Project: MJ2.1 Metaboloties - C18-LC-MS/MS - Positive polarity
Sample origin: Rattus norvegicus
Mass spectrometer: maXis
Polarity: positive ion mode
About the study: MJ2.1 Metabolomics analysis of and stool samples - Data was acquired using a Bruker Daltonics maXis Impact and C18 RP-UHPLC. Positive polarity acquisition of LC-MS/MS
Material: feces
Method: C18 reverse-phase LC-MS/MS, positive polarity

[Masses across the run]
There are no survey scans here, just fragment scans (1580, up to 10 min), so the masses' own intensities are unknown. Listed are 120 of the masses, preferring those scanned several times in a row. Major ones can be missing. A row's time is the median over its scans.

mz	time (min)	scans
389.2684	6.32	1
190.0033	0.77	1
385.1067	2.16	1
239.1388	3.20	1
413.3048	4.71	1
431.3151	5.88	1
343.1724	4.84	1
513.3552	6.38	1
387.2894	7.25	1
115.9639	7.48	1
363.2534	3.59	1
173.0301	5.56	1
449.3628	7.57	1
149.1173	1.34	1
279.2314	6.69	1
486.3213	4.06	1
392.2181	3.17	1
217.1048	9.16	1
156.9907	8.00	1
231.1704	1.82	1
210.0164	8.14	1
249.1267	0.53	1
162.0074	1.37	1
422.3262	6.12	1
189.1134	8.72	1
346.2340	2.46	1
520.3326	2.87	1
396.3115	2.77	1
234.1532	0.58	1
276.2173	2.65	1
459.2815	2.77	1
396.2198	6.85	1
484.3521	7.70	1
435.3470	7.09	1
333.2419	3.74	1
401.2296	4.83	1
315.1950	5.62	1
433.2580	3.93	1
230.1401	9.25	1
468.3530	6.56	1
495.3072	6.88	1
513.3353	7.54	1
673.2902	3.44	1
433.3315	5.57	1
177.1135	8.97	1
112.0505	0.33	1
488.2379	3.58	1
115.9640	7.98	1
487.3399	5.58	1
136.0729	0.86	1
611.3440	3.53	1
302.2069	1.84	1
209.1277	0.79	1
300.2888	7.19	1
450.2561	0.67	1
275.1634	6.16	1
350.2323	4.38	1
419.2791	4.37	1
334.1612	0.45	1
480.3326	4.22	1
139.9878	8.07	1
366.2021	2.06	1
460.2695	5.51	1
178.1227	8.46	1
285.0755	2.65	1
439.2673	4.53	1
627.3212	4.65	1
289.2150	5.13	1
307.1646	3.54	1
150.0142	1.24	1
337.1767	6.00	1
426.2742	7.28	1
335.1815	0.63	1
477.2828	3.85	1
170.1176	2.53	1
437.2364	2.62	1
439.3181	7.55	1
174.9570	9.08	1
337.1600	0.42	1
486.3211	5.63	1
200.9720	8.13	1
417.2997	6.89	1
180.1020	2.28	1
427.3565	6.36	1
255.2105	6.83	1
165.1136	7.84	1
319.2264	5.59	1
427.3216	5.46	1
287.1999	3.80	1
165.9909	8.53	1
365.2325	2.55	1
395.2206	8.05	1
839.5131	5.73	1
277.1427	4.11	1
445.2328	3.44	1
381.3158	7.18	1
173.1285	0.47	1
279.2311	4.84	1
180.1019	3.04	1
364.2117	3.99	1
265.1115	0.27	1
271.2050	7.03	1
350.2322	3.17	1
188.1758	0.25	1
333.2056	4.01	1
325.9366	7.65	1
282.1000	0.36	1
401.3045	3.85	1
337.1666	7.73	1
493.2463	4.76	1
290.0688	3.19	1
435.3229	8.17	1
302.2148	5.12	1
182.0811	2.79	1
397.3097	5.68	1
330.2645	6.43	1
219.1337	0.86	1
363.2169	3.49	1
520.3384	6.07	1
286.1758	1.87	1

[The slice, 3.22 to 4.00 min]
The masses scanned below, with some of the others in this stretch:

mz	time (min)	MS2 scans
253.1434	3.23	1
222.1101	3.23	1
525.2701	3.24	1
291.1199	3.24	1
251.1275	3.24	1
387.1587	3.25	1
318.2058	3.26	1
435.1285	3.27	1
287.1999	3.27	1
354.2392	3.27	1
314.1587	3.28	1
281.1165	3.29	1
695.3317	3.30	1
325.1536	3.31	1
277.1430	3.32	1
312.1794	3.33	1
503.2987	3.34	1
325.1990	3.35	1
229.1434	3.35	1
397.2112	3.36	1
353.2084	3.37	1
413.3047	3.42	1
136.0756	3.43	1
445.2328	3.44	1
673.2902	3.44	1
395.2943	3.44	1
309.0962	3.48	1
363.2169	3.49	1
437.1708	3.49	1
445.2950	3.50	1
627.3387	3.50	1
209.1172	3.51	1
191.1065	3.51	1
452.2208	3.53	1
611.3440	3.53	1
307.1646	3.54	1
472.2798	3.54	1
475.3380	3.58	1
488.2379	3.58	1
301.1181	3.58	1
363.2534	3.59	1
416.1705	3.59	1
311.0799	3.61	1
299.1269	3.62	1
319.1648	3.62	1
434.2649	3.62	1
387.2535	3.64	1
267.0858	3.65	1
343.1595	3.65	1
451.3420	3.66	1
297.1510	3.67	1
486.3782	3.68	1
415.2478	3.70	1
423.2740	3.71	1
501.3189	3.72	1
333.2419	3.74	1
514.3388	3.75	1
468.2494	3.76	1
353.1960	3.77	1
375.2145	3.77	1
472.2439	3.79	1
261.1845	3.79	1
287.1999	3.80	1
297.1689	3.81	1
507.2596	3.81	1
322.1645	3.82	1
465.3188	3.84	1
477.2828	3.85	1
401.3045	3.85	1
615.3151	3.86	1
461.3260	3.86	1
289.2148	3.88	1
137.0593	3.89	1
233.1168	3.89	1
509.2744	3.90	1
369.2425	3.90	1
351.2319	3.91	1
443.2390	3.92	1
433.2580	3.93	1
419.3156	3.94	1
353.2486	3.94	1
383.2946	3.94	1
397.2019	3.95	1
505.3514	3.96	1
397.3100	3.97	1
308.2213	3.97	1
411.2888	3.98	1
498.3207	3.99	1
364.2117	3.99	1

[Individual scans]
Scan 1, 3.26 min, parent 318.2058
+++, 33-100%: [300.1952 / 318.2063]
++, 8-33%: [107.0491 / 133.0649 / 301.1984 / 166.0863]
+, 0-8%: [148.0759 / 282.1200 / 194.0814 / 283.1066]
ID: Ion formula C19H28NO3+; adduct and structure open. Estimated probability 1.00.
Annotated peaks: 107.0491 C7H7O+; 133.0649 C9H9O+; 148.0759 C9H10NO+; 166.0863 C9H12NO2+; 194.0814 C10H12NO3+; 300.1952 C19H26NO2+ (loss of H2O); 318.2063 C19H28NO3+ precursor

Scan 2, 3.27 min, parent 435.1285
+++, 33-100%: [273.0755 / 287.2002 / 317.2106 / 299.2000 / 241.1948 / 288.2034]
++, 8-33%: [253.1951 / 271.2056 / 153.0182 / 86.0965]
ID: Losses from the precursor: C6H10O5 to 273.0755. By mass alone: 86.0965 C5H12N+. No confident formula. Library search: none.

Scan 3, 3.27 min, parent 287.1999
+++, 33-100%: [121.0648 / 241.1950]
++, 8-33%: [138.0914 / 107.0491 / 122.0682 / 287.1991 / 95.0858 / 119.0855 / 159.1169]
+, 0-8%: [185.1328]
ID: Ion formula C19H27O2+; adduct and structure open. Estimated probability 1.00.
Annotated peaks: 95.0858 C7H11+; 107.0491 C7H7O+; 119.0855 C9H11+; 121.0648 C8H9O+; 159.1169 C12H15+; 185.1328 C14H17+; 241.1950 C18H25+ (loss of CH2O2); 287.1991 C19H27O2+ precursor

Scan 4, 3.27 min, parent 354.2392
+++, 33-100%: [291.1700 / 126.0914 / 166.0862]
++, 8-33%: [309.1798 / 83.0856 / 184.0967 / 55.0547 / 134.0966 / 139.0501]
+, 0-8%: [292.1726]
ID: Ion formula C18H32N3O4+; adduct and structure open. Estimated probability 0.96.
Annotated peaks: 55.0547 C4H7+; 83.0856 C6H11+; 126.0914 C7H12NO+; 134.0966 C9H12N+; 139.0501 C6H7N2O2+; 166.0862 C9H12NO2+; 184.0967 C9H14NO3+; 291.1700 C16H23N2O3+; 309.1798 C16H25N2O4+ (loss of C2H7N)

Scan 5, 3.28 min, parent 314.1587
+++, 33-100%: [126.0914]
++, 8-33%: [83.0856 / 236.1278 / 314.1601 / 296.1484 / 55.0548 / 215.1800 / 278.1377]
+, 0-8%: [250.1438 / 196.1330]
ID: Ion formula C15H24NO6+; adduct and structure open. Estimated probability 0.97. Likely class: Carboxylic acids and derivatives.
Annotated peaks: 55.0548 C4H7+; 83.0856 C6H11+; 126.0914 C7H12NO+; 196.1330 C11H18NO2+; 236.1278 C13H18NO3+ (loss of C2H6O3); 250.1438 C14H20NO3+ (loss of CH2O2 + H2O); 278.1377 C15H20NO4+ (loss of 2 H2O); 296.1484 C15H22NO5+ (loss of H2O); 314.1601 C15H24NO6+ precursor

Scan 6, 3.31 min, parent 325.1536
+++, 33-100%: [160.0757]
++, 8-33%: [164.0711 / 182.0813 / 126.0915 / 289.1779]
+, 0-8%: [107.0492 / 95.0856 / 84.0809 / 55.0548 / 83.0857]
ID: Tentative composition C19H21N2O3+. Estimated probability 0.57.
Annotated peaks: 55.0548 C4H7+; 83.0857 C6H11+; 84.0809 C5H10N+; 95.0856 C7H11+; 107.0492 C7H7O+; 126.0915 C7H12NO+; 160.0757 C10H10NO+; 164.0711 C9H10NO2+; 182.0813 C9H12NO3+

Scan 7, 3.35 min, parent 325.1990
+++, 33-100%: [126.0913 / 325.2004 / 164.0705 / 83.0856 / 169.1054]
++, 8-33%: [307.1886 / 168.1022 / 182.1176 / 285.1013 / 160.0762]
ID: Tentative composition C18H29O5+. This spectrum alone may not be enough to confirm it. Much of the strong signal is not assigned to this ion.

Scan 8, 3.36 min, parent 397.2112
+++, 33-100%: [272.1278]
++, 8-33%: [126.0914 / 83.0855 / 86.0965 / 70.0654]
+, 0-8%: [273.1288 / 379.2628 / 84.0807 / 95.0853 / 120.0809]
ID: Ion formula C21H30N2NaO4+; adduct and structure open. This ion alone may not settle the call. Estimated probability 0.90.
Annotated peaks: 70.0654 C4H8N+; 83.0855 C6H11+; 86.0965 C5H12N+; 126.0914 C7H12NO+; 272.1278 C16H18NO3+

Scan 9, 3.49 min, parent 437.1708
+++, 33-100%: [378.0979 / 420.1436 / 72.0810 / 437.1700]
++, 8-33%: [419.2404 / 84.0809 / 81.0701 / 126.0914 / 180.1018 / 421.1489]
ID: Tentative composition C24H25N2O6+. This scan alone may not settle the call. Estimated probability 0.78.
Annotated peaks: 72.0810 C4H10N+; 81.0701 C6H9+; 84.0809 C5H10N+; 126.0914 C7H12NO+; 180.1018 C10H14NO2+; 378.0979 C21H16NO6+ (loss of C3H9N); 420.1436 C24H22NO6+ (loss of NH3); 437.1700 C24H25N2O6+ precursor

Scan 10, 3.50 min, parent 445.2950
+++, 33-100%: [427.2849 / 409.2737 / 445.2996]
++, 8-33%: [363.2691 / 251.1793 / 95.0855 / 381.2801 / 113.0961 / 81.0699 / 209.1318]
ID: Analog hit: Dehydrocholic acid | CC(CCC(=O)O)C1CCC2C3C(=O)CC4CC(=O)CCC4(C)C3CC(=O)C12C | [M+H]+ | delta +42.0470 | +C3H6. Likely C27H40O5, observed as [M+H]+. The link is tentative.
Annotated peaks: 81.0699 C6H9+; 95.0855 C7H11+; 209.1318 C16H17+; 251.1793 C19H23+; 363.2691 C26H35O+; 381.2801 C26H37O2+ (loss of CH2O2 + H2O); 409.2737 C27H37O3+ (loss of 2 H2O); 427.2849 C27H39O4+ (loss of H2O); 445.2996 C27H41O5+ precursor

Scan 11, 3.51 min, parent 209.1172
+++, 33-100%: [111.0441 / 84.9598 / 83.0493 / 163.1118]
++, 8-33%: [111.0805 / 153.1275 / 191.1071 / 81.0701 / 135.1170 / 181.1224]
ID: Ion formula C12H17O3+; adduct and structure open. Estimated probability 1.00.
Annotated peaks: 81.0701 C6H9+; 83.0493 C5H7O+; 111.0441 C6H7O2+ (loss of C6H10O); 111.0805 C7H11O+ (loss of C5H6O2); 135.1170 C10H15+ (loss of C2H2O3); 153.1275 C10H17O+ (loss of C2O2); 163.1118 C11H15O+ (loss of CH2O2); 181.1224 C11H17O2+ (loss of CO); 191.1071 C12H15O2+ (loss of H2O)

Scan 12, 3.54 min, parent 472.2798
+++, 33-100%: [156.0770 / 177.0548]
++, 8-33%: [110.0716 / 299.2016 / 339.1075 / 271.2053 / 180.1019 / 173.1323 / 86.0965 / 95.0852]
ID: Tentative composition C26H38N3O5+. Estimated probability 0.70.
Annotated peaks: 86.0965 C5H12N+; 95.0852 C7H11+; 110.0716 C5H8N3+; 156.0770 C6H10N3O2+; 173.1323 C13H17+; 177.0548 C10H9O3+; 180.1019 C10H14NO2+; 271.2053 C19H27O+; 299.2016 C20H27O2+

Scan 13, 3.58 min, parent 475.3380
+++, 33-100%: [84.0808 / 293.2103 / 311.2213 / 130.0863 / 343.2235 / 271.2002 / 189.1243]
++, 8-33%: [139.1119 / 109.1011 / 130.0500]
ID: Tentative composition C24H47N2O7+. Estimated probability 0.59.
Annotated peaks: 84.0808 C5H10N+; 109.1011 C8H13+; 130.0500 C5H8NO3+; 130.0863 C6H12NO2+; 139.1119 C9H15O+; 189.1243 C8H17N2O3+; 271.2002 C14H27N2O3+; 311.2213 C18H31O4+; 343.2235 C17H31N2O5+

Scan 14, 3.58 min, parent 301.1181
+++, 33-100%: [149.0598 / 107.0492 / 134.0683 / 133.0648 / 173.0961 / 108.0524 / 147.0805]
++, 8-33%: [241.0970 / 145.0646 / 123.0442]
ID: Ion formula C16H17N2O4+; adduct and structure open. Estimated probability 0.92.
Annotated peaks: 107.0492 C7H7O+; 123.0442 C7H7O2+; 133.0648 C9H9O+; 145.0646 C10H9O+; 147.0805 C10H11O+; 149.0598 C9H9O2+; 173.0961 C12H13O+; 241.0970 C14H13N2O2+ (loss of C2H4O2)

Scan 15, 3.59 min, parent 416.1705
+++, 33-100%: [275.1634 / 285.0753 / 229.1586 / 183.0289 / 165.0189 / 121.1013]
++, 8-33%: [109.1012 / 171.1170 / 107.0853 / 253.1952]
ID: Formula candidates: C22H26NO7+ 0.85. Assuming C22H26NO7+: assigned product ions: 285.0753 C16H13O5+, 275.1634 C17H23O3+, 253.1952 C19H25+, 229.1586 C16H21O+, 183.0289 C8H7O5+, 171.1170 C13H15+, 165.0189 C8H5O4+, 121.1013 C9H13+, 109.1012 C8H13+, 107.0853 C8H11+. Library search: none.

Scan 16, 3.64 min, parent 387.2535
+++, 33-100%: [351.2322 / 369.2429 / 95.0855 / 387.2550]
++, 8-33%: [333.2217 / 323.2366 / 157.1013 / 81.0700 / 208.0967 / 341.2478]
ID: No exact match. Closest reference: Gitoxigenin, CC12CCC(O)CC1CCC1C2CCC2(C)C(C3=CC(=O)OC3)C(O)CC12O ([M+H-H2O]+ 373.2373), shifted by +14.0157 (+CH2). Ion formula C24H35O4+. The link is tentative.
Annotated peaks: 81.0700 C6H9+; 95.0855 C7H11+; 157.1013 C12H13+; 323.2366 C23H31O+ (loss of CH2O2 + H2O); 333.2217 C24H29O+ (loss of 3 H2O); 351.2322 C24H31O2+ (loss of 2 H2O); 369.2429 C24H33O3+ (loss of H2O); 387.2550 C24H35O4+ precursor

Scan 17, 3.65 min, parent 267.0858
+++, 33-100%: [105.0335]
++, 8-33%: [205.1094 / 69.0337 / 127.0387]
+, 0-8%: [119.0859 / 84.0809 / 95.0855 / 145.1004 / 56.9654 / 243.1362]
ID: Ion formula C13H15O6+; adduct and structure open. Estimated probability 0.95.
Annotated peaks: 69.0337 C4H5O+; 105.0335 C7H5O+; 127.0387 C6H7O3+

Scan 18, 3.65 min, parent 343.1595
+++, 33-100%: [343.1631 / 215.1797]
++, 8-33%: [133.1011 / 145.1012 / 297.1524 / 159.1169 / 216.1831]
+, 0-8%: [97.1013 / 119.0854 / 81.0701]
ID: By mass alone: 133.1011 C10H13+, 119.0854 C9H11+, 97.1013 C7H13+, 81.0701 C6H9+. No confident formula. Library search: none.

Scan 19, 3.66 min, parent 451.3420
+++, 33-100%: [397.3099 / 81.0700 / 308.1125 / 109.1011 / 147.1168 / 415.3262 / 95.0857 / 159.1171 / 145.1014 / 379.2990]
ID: Losses from the precursor: 3 H2O to 397.3099. By mass alone: 159.1171 C12H15+, 147.1168 C11H15+, 145.1014 C11H13+, 109.1011 C8H13+, 95.0857 C7H11+, 81.0700 C6H9+. No confident formula. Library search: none.

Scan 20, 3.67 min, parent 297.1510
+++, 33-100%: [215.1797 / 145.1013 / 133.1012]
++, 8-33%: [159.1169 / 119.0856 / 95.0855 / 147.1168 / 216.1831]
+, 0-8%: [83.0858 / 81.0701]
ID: Formula candidates: C16H25O3S+ 0.63. Assuming C16H25O3S+: fragments: 215.1797 C16H23+, 159.1169 C12H15+, 147.1168 C11H15+, 145.1013 C11H13+, 133.1012 C10H13+, 119.0856 C9H11+, 95.0855 C7H11+, 83.0858 C6H11+, 81.0701 C6H9+. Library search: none.

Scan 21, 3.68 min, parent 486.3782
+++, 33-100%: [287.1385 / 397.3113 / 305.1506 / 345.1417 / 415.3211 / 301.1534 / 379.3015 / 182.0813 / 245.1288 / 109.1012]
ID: Tentative composition C27H52NO6+. Estimated probability 0.79.
Annotated peaks: 109.1012 C8H13+; 182.0813 C9H12NO3+; 397.3113 C27H41O2+; 415.3211 C27H43O3+

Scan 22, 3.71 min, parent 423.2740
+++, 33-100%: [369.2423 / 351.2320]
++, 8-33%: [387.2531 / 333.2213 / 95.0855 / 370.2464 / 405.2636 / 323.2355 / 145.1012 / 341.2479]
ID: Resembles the [M+H-H2O]+ spectrum of 3alpha,6beta,7beta,12alpha-Tetrahydroxy-5beta-cholan-24-oic Acid (CC(CCC(=O)O)C1CCC2C3C(O)C(O)C4CC(O)CCC4(C)C3CC(O)C12C, m/z 407.2792); the precursor differs by +O. Ion formula C24H39O6+. Treat the relationship as a lead only.
Annotated peaks: 95.0855 C7H11+; 145.1012 C11H13+; 323.2355 C23H31O+; 333.2213 C24H29O+; 341.2479 C23H33O2+; 351.2320 C24H31O2+; 369.2423 C24H33O3+ (loss of 3 H2O); 387.2531 C24H35O4+ (loss of 2 H2O)

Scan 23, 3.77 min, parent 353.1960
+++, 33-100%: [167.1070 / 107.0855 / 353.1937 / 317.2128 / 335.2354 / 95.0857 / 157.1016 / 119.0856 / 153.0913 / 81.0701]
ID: By mass alone: 157.1016 C12H13+, 119.0856 C9H11+, 107.0855 C8H11+, 95.0857 C7H11+, 81.0701 C6H9+. No confident formula. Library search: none.

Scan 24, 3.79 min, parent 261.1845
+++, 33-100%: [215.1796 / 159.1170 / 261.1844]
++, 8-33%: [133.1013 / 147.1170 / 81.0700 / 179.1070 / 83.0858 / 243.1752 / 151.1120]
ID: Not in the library, but it fragments like (5xi,9xi,13alpha)-Pimara-7,15-dien-18-oic acid (C=CC1(C)CCC2C(=CCC3C(C)(C(=O)O)CCCC23C)C1) offset by -42.0470 = -C3H6. So [M+H]+ of C17H24O2. The scaffold is a hypothesis.
Annotated peaks: 81.0700 C6H9+; 83.0858 C6H11+; 133.1013 C10H13+; 147.1170 C11H15+; 151.1120 C10H15O+; 159.1170 C12H15+; 179.1070 C11H15O2+ (loss of C6H10); 215.1796 C16H23+ (loss of CH2O2); 243.1752 C17H23O+ (loss of H2O); 261.1844 C17H25O2+ precursor

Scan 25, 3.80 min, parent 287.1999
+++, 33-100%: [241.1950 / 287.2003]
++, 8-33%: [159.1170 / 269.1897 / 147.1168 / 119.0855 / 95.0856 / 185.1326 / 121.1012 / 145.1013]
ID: Ion formula C19H27O2+; adduct and structure open. Estimated probability 1.00.
Annotated peaks: 95.0856 C7H11+; 119.0855 C9H11+; 121.1012 C9H13+; 145.1013 C11H13+; 147.1168 C11H15+; 159.1170 C12H15+; 185.1326 C14H17+; 241.1950 C18H25+ (loss of CH2O2); 269.1897 C19H25O+ (loss of H2O); 287.2003 C19H27O2+ precursor

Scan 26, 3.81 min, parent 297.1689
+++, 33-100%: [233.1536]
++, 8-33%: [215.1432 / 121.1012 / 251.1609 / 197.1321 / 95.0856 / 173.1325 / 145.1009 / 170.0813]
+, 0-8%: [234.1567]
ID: Likely formula C16H24O5 ([M+H]+, ion C16H25O5+). Estimated probability 0.90.
Annotated peaks: 95.0856 C7H11+; 121.1012 C9H13+; 145.1009 C11H13+; 173.1325 C13H17+; 197.1321 C15H17+; 215.1432 C15H19O+; 233.1536 C15H21O2+ (loss of CH2O2 + H2O)

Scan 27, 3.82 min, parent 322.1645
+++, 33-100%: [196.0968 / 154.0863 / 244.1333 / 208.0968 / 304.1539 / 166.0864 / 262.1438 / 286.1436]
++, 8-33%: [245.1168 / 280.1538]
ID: Likely formula C17H23NO5 ([M+H]+, ion C17H24NO5+). Estimated probability 0.72.
Annotated peaks: 154.0863 C8H12NO2+; 166.0864 C9H12NO2+; 196.0968 C10H14NO3+; 208.0968 C11H14NO3+; 244.1333 C15H18NO2+ (loss of C2H6O3); 245.1168 C15H17O3+ (loss of C2H7NO2); 262.1438 C15H20NO3+ (loss of C2H4O2); 280.1538 C15H22NO4+ (loss of C2H2O); 286.1436 C17H20NO3+ (loss of 2 H2O); 304.1539 C17H22NO4+ (loss of H2O)

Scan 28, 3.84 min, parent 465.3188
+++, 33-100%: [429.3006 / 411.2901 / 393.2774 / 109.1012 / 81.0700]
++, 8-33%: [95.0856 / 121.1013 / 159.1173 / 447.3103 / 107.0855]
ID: Likely formula C27H44O6 ([M+H]+, ion C27H45O6+). Estimated probability 0.71.
Possible structures for C27H44O6 [M+H]+ (probability): Ecdysone, CC(C(O)CCC(C)(C)O)C1CCC2(O)C3=CC(=O)C4CC(O)C(O)CC4(C)C3CCC12C (0.11); 2-Deoxy-20-hydroxyecdysone, CC(C)(O)CCC(O)C(C)(O)C1CCC2(O)C3=CC(=O)C4CC(O)CCC4(C)C3CCC12C (0.04); other (0.85)
Annotated peaks: 81.0700 C6H9+; 95.0856 C7H11+; 107.0855 C8H11+; 109.1012 C8H13+; 121.1013 C9H13+; 159.1173 C12H15+; 393.2774 C27H37O2+; 411.2901 C27H39O3+ (loss of 3 H2O); 429.3006 C27H41O4+ (loss of 2 H2O); 447.3103 C27H43O5+ (loss of H2O)

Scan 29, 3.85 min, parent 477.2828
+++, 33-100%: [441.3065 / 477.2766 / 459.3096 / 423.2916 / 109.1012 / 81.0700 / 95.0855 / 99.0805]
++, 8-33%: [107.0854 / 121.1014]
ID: Losses from the precursor: HCl to 441.3065. By mass alone: 121.1014 C9H13+, 109.1012 C8H13+, 107.0854 C8H11+, 99.0805 C6H11O+, 95.0855 C7H11+, 81.0700 C6H9+. No confident formula. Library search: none.

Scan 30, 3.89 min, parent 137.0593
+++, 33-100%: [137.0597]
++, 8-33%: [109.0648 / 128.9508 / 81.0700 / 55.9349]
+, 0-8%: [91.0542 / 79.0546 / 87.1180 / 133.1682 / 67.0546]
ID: Ion formula C8H9O2+; adduct and structure open. Estimated probability 1.00.
Annotated peaks: 67.0546 C5H7+ (loss of C3H2O2); 79.0546 C6H7+ (loss of C2H2O2); 81.0700 C6H9+ (loss of C2O2); 91.0542 C7H7+ (loss of CH2O2); 109.0648 C7H9O+ (loss of CO); 137.0597 C8H9O2+ precursor

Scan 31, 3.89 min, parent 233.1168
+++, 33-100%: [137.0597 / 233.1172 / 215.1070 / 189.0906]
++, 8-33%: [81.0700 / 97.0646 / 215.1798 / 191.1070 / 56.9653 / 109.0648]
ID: Ion formula C14H17O3+; adduct and structure open. Estimated probability 1.00.
Annotated peaks: 81.0700 C6H9+; 97.0646 C6H9O+; 109.0648 C7H9O+; 137.0597 C8H9O2+ (loss of C6H8O); 189.0906 C12H13O2+ (loss of C2H4O); 191.1070 C12H15O2+ (loss of C2H2O); 215.1070 C14H15O2+ (loss of H2O); 233.1172 C14H17O3+ precursor

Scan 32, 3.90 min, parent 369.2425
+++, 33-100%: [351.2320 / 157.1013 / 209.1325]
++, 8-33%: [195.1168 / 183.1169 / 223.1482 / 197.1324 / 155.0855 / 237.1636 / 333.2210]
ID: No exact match. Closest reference: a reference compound, CC(C=CC(=O)O)C1CCC2C3C(O)CC4CC(O)CCC4(C)C3CCC12C ([M+H-H2O]+ 373.2737), shifted by -4.0313 (-H4). Ion formula C24H33O3+. The link is tentative.
Annotated peaks: 155.0855 C12H11+; 157.1013 C12H13+; 183.1169 C14H15+; 195.1168 C15H15+; 197.1324 C15H17+; 209.1325 C16H17+; 223.1482 C17H19+; 237.1636 C18H21+; 333.2210 C24H29O+ (loss of 2 H2O); 351.2320 C24H31O2+ (loss of H2O)

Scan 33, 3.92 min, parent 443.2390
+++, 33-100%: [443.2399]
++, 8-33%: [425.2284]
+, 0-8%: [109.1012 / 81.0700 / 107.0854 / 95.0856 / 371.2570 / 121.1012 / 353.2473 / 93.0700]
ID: Likely formula C24H36O6 ([M+Na]+, ion C24H36NaO6+). Estimated probability 0.91.
Annotated peaks: 81.0700 C6H9+; 93.0700 C7H9+; 95.0856 C7H11+; 107.0854 C8H11+; 109.1012 C8H13+; 121.1012 C9H13+; 425.2284 C24H34NaO5+ (loss of H2O); 443.2399 C24H36NaO6+ precursor

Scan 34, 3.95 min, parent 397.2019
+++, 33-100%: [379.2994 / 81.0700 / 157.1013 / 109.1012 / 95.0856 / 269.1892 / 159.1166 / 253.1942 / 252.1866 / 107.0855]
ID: Tentative composition C21H33O5S+. This scan alone may not settle the call. Estimated probability 0.68.
Annotated peaks: 81.0700 C6H9+; 95.0856 C7H11+; 107.0855 C8H11+; 109.1012 C8H13+; 157.1013 C12H13+; 159.1166 C12H15+; 252.1866 C19H24+•; 253.1942 C19H25+; 269.1892 C19H25O+

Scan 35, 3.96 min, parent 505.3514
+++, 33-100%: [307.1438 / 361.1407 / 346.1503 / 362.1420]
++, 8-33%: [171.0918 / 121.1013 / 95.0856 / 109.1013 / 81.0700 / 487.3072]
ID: By mass alone: 171.0918 C11H11N2+, 121.1013 C9H13+, 109.1013 C8H13+, 95.0856 C7H11+, 81.0700 C6H9+. No confident formula. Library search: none.

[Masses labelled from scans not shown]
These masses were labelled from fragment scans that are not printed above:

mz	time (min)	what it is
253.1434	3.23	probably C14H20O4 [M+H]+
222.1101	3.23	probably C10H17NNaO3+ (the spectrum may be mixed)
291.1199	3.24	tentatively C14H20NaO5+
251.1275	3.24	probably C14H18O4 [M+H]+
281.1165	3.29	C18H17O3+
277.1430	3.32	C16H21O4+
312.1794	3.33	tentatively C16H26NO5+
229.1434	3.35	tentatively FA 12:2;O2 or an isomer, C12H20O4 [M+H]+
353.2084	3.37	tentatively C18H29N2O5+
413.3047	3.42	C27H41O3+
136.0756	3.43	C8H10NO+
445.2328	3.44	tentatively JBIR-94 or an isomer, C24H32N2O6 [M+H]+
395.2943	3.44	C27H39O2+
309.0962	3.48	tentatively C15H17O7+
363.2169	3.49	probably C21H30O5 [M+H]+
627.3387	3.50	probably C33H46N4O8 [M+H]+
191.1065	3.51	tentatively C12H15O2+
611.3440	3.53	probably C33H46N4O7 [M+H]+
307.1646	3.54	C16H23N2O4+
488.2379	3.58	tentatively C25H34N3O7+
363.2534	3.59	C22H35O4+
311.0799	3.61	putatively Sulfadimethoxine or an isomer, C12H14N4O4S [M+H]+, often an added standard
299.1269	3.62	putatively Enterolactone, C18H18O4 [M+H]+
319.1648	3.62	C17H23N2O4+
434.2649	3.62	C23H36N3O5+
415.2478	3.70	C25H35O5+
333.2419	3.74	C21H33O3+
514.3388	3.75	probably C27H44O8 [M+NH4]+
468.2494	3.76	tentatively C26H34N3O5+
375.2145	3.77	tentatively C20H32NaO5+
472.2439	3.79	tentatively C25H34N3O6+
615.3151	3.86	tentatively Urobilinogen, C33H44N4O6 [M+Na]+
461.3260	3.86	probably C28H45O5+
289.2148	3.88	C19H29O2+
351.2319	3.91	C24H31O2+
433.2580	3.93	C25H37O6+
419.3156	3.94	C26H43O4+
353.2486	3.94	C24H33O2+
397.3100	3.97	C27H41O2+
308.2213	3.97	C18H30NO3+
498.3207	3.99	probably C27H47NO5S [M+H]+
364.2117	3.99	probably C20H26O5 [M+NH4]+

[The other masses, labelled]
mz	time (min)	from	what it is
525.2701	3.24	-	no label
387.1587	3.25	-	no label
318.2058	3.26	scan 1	C19H28NO3+
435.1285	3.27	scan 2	no label
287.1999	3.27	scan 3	C19H27O2+
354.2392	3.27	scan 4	C18H32N3O4+
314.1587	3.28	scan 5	C15H24NO6+
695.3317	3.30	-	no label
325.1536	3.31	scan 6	tentatively C19H21N2O3+
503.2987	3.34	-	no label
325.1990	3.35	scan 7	tentatively C18H29O5+ (the spectrum may be mixed)
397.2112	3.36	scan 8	probably C21H30N2NaO4+
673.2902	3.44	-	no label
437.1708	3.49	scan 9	tentatively C24H25N2O6+
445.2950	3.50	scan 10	probably C27H40O5 [M+H]+
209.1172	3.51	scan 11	C12H17O3+
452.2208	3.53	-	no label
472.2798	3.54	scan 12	tentatively C26H38N3O5+
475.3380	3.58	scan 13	tentatively C24H47N2O7+
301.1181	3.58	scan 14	C16H17N2O4+
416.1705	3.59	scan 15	no label
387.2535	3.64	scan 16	C24H35O4+
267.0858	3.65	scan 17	C13H15O6+
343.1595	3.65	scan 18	no label
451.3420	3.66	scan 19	no label
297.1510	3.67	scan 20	no label
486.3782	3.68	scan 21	tentatively C27H52NO6+
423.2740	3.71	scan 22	C24H39O6+
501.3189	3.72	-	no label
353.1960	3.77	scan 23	no label
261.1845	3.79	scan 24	probably C17H24O2 [M+H]+
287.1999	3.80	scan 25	C19H27O2+
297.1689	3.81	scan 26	probably C16H24O5 [M+H]+
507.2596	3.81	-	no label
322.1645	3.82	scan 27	probably C17H23NO5 [M+H]+
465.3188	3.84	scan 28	probably C27H44O6 [M+H]+
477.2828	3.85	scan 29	no label
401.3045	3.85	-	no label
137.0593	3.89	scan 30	C8H9O2+
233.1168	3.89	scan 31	C14H17O3+
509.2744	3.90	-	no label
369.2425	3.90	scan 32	C24H33O3+
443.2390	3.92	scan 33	probably C24H36O6 [M+Na]+
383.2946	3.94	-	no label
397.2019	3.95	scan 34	tentatively C21H33O5S+
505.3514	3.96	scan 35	no label
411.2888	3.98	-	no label